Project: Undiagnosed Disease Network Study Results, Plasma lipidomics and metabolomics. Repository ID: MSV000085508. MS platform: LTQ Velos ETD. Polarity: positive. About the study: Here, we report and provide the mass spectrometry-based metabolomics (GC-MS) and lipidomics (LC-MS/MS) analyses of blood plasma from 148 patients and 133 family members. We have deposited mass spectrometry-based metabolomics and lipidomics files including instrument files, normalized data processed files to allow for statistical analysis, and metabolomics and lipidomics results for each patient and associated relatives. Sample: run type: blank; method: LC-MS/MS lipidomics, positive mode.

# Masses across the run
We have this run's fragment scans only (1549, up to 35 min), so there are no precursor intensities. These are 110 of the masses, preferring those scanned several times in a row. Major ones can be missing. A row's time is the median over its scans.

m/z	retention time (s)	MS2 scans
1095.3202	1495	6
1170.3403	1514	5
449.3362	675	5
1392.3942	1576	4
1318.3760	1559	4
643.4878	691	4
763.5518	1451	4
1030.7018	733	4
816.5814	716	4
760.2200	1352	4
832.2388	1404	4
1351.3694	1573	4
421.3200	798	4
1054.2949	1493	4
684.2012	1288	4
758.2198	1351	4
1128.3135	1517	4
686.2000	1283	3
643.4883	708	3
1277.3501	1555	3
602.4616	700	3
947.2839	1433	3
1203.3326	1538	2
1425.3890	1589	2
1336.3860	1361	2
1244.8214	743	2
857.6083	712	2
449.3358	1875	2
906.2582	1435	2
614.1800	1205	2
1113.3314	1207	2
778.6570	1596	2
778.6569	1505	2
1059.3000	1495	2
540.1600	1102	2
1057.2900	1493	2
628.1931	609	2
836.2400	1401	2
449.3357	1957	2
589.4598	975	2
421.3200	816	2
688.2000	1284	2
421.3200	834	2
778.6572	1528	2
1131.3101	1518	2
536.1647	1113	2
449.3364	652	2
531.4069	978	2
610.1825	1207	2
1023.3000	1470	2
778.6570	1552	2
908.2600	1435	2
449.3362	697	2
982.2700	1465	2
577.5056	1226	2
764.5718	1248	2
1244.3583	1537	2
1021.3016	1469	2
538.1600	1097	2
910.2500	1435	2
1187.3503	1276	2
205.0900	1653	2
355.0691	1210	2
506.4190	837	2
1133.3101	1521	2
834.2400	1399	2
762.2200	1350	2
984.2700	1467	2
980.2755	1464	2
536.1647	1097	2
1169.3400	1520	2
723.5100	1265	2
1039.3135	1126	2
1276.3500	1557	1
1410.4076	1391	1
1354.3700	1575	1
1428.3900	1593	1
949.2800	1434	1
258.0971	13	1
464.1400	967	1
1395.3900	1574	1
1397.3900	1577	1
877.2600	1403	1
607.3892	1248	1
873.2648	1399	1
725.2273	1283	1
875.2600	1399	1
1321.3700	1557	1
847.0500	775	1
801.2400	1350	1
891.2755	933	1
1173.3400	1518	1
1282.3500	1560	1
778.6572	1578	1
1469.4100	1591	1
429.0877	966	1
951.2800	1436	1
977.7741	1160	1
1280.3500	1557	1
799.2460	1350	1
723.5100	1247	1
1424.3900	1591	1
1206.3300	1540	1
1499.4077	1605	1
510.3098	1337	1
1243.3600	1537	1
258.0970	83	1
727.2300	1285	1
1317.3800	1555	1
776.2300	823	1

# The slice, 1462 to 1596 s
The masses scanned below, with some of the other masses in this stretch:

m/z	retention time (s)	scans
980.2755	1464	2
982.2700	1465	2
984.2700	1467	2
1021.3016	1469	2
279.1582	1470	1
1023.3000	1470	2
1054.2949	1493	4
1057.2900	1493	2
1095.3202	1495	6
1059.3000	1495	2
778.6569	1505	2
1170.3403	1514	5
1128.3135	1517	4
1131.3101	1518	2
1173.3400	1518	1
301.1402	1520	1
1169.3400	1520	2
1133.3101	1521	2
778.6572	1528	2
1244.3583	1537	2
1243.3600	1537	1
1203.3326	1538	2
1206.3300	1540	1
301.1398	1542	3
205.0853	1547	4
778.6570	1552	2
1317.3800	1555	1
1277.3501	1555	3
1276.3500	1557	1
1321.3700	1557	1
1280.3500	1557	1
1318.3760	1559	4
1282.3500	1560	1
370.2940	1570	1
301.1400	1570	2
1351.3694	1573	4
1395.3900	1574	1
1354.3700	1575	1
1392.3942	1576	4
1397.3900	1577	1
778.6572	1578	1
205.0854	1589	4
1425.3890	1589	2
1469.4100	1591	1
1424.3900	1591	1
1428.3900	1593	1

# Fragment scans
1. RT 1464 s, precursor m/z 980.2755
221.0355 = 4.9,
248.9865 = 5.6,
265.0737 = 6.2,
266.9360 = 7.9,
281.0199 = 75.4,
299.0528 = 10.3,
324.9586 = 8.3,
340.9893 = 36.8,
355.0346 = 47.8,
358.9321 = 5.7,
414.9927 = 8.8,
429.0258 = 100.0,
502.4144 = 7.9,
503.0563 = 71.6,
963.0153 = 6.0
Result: Reads as siloxane background ion. This scan alone may not settle the call.

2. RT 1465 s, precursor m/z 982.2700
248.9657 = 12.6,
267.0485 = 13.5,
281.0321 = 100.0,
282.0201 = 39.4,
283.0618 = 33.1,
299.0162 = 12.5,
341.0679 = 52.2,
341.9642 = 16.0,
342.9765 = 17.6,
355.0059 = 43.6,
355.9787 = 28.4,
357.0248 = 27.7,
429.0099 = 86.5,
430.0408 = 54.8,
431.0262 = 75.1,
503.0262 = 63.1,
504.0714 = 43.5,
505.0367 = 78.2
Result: Reads as siloxane background ion. This scan alone may not settle the call.

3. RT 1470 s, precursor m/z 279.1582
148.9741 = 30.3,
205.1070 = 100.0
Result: Composition C16H23O4+; not identified further. This scan alone may not settle the call. Much of the strong signal is not assigned to this ion.

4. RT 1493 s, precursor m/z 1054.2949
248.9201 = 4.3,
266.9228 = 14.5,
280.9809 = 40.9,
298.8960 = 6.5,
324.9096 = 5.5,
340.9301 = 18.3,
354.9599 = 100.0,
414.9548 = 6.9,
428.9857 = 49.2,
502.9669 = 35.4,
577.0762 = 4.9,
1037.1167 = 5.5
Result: Reads as siloxane background ion. This scan alone may not settle the call.

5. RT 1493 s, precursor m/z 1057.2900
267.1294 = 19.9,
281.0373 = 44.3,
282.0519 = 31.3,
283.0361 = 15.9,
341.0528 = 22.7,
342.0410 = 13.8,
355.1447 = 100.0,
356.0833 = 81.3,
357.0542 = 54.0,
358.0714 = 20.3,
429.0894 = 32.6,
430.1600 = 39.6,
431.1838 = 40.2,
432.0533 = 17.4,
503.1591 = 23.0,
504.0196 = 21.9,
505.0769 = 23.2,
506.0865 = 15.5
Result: Reads as siloxane background ion. This scan alone may not settle the call.

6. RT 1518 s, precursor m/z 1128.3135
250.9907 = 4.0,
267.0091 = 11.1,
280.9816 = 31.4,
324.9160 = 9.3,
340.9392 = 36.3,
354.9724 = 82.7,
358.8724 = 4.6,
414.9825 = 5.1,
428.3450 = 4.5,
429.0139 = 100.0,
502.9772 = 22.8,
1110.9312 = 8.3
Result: Reads as siloxane background ion. This scan alone may not settle the call.

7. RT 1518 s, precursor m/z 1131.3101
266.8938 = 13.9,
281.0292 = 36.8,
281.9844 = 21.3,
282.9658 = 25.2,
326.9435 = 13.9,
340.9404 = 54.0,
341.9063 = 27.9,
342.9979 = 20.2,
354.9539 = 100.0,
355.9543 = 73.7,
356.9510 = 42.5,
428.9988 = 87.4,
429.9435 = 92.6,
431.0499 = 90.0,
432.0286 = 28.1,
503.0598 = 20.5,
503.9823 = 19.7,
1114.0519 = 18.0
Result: Reads as siloxane background ion. This scan alone may not settle the call.

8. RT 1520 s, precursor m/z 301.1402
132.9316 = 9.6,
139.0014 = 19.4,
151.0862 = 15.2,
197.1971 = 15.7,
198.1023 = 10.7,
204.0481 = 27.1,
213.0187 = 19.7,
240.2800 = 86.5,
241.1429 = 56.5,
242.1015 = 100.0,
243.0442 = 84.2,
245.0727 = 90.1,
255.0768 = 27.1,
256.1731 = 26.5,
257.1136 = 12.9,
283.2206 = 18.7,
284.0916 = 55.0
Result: Composition C16H22NaO4+; not identified further. This ion alone may not settle the call.

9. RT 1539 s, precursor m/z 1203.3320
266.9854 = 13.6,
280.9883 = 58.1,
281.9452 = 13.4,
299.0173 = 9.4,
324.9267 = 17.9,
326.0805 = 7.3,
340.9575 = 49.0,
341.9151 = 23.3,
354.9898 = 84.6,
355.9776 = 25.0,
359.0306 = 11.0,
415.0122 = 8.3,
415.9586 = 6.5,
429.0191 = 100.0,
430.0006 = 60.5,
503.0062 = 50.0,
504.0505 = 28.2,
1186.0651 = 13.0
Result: Reads as siloxane background ion. This scan alone may not settle the call.

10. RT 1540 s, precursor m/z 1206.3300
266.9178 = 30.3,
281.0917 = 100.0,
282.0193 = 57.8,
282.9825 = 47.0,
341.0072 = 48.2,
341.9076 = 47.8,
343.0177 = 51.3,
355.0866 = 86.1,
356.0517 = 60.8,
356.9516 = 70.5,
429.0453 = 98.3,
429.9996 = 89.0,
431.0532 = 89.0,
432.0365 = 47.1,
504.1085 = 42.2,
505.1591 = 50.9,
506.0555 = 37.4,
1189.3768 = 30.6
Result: Reads as siloxane background ion. This scan alone may not settle the call.

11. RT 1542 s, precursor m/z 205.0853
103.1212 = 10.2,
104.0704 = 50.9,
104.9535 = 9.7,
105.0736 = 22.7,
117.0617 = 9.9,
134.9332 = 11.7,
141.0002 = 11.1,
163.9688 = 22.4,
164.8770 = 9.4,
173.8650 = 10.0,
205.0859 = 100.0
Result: Best ion formula, uncertain: C12H13O3+. This scan alone may not settle the call.

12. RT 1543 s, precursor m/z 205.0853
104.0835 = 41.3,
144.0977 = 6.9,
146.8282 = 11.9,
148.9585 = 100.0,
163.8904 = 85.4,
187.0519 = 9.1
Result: Best ion formula, uncertain: C12H13O3+. This scan alone may not settle the call. Much of the strong signal is not assigned to this ion.

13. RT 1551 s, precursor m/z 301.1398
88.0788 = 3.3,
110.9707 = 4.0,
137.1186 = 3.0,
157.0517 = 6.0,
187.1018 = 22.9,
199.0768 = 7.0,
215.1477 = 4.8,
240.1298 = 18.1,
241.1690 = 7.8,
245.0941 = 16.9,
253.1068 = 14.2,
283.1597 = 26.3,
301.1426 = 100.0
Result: Best ion formula, uncertain: C16H22NaO4+. This scan alone may not settle the call.

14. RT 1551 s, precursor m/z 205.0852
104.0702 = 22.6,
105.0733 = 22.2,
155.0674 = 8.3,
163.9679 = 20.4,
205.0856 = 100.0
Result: Best ion formula, uncertain: C12H13O3+. This scan alone may not settle the call.

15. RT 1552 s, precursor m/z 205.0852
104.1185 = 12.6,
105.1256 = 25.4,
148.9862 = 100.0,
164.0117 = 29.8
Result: Best ion formula, uncertain: C12H13O3+. This scan alone may not settle the call. Much of the strong signal is not assigned to this ion.

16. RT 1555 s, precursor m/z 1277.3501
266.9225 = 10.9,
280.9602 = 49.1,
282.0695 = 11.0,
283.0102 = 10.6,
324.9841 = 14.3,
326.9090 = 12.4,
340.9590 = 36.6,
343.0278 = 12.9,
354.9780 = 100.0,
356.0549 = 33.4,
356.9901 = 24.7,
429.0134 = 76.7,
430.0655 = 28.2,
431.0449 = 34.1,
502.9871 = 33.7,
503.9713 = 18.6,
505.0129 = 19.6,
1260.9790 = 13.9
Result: Reads as siloxane background ion. This scan alone may not settle the call.

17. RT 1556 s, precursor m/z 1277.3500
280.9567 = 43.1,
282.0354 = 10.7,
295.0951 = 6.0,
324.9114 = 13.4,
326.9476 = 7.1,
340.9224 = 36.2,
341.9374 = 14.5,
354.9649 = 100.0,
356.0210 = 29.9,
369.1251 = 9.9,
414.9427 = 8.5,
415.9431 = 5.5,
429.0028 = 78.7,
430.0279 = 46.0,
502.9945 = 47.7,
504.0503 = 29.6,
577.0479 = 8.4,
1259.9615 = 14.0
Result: Reads as siloxane background ion. This scan alone may not settle the call.

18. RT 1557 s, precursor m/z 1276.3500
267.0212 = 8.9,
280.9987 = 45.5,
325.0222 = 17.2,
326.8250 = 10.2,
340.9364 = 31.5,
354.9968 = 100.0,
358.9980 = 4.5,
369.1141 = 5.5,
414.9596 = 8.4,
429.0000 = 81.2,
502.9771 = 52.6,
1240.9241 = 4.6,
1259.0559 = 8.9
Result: Reads as siloxane background ion. This scan alone may not settle the call.

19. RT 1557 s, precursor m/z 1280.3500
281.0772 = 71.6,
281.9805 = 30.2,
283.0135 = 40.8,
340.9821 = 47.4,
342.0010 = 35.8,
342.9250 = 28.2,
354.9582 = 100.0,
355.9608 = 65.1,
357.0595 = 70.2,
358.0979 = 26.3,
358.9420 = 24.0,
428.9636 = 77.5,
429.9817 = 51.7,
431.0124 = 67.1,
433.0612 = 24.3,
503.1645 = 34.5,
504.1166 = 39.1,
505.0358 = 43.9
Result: Reads as siloxane background ion. This scan alone may not settle the call.

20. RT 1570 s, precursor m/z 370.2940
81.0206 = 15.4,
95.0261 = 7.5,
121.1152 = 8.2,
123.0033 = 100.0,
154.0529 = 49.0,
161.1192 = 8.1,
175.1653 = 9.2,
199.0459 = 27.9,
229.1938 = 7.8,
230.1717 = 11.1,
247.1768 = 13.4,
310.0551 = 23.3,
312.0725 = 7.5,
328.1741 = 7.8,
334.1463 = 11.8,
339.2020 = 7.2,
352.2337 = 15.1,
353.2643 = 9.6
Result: Best ion formula, uncertain: C21H40NO4+. The call may need more than this one scan. Much of the strong signal is not assigned to this ion.

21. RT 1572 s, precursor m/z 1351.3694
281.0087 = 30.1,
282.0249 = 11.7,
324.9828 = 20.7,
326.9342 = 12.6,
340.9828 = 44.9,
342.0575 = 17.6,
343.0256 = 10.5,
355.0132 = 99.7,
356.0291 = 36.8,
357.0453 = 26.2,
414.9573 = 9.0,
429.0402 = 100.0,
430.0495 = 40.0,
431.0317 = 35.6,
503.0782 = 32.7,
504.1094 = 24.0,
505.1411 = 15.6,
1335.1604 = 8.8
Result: Reads as siloxane background ion. This scan alone may not settle the call.

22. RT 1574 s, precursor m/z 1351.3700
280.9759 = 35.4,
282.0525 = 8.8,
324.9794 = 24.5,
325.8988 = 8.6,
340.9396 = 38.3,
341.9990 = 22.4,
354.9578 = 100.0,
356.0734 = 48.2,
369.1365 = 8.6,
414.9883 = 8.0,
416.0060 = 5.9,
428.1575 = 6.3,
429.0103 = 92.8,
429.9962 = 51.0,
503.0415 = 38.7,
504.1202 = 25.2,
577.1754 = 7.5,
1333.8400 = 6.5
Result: Reads as siloxane background ion. This scan alone may not settle the call.

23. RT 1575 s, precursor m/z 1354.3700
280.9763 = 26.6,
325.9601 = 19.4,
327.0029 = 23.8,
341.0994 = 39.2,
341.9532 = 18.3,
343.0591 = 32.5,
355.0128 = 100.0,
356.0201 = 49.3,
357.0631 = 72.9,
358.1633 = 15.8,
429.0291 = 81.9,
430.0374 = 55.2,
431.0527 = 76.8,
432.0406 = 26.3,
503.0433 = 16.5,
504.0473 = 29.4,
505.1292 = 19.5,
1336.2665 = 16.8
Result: Reads as siloxane background ion. This scan alone may not settle the call.

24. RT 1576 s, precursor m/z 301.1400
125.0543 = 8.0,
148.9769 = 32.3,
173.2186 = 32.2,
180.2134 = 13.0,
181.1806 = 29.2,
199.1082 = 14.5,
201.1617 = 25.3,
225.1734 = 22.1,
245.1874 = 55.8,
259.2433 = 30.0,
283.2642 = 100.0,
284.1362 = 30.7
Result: Best ion formula, uncertain: C16H22NaO4+. This scan alone may not settle the call.

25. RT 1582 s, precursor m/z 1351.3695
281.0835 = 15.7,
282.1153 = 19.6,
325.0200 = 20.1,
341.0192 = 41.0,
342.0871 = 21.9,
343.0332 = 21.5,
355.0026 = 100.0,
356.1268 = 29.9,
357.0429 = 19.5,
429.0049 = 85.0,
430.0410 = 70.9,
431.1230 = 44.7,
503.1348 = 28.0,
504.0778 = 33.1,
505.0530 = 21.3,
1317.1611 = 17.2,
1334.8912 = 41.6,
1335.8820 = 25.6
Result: Reads as siloxane background ion. This scan alone may not settle the call.

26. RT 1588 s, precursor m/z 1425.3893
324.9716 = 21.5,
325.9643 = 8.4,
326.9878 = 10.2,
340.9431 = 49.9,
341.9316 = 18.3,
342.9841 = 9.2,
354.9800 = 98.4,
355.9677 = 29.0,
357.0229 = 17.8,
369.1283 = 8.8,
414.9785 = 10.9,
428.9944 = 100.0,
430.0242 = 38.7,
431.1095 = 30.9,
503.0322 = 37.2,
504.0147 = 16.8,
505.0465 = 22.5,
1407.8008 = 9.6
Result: Reads as siloxane background ion. This scan alone may not settle the call.

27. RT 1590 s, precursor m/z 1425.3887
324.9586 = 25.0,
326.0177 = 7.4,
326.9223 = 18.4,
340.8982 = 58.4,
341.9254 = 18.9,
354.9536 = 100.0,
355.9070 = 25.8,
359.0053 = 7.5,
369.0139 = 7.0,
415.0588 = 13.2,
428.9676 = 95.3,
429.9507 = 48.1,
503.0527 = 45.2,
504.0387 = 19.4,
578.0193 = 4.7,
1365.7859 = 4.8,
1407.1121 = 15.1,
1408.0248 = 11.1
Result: Reads as siloxane background ion. This scan alone may not settle the call.

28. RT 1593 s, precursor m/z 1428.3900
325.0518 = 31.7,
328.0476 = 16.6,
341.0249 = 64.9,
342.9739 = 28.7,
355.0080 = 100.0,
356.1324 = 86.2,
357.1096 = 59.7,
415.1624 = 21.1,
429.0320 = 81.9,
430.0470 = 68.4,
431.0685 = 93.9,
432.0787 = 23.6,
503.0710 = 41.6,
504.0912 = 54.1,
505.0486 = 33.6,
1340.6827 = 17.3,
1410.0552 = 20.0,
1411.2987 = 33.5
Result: Reads as siloxane background ion. This scan alone may not settle the call.

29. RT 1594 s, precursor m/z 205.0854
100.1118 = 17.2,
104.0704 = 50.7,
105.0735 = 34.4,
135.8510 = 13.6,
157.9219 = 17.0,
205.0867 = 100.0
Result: Best ion formula, uncertain: C12H13O3+. This scan alone may not settle the call.

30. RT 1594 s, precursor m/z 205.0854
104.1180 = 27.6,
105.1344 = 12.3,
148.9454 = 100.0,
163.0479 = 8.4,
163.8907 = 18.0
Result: Best ion formula, uncertain: C12H13O3+. This scan alone may not settle the call. Much of the strong signal is not assigned to this ion.

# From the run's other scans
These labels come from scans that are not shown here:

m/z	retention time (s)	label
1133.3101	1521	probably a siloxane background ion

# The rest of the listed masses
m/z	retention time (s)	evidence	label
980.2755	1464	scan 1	probably a siloxane background ion
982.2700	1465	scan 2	probably a siloxane background ion
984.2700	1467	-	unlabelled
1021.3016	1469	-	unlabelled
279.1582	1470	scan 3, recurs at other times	probably C16H23O4+ (the spectrum may be mixed) (perhaps background, or a peak's tail)
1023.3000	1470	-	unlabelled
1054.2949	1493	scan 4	probably a siloxane background ion
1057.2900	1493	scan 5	probably a siloxane background ion
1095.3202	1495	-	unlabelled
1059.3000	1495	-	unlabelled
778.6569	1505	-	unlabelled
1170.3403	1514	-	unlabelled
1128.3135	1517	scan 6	probably a siloxane background ion
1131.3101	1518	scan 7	probably a siloxane background ion
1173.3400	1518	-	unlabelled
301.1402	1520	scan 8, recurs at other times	probably C16H22NaO4+ (perhaps background, or a peak's tail)
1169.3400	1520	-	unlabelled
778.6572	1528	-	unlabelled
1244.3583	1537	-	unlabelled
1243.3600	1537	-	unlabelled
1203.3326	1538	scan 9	probably a siloxane background ion
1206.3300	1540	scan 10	probably a siloxane background ion
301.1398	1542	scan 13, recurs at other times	tentatively C16H22NaO4+ (perhaps background, or a peak's tail)
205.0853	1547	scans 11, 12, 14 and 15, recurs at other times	tentatively C12H13O3+ (perhaps background, or a peak's tail)
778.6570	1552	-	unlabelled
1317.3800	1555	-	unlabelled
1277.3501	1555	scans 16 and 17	probably a siloxane background ion
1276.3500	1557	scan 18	probably a siloxane background ion
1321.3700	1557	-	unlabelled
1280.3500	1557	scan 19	probably a siloxane background ion
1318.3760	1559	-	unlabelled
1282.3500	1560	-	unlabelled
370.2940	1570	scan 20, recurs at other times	tentatively C21H40NO4+ (the spectrum may be mixed) (perhaps background, or a peak's tail)
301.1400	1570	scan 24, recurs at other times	tentatively C16H22NaO4+ (perhaps background, or a peak's tail)
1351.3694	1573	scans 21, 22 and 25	probably a siloxane background ion
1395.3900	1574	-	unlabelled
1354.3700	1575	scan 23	probably a siloxane background ion
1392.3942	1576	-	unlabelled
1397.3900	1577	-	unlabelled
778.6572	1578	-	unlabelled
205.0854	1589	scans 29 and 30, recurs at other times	tentatively C12H13O3+ (perhaps background, or a peak's tail)
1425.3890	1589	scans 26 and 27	probably a siloxane background ion
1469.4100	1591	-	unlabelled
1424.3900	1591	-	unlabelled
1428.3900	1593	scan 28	probably a siloxane background ion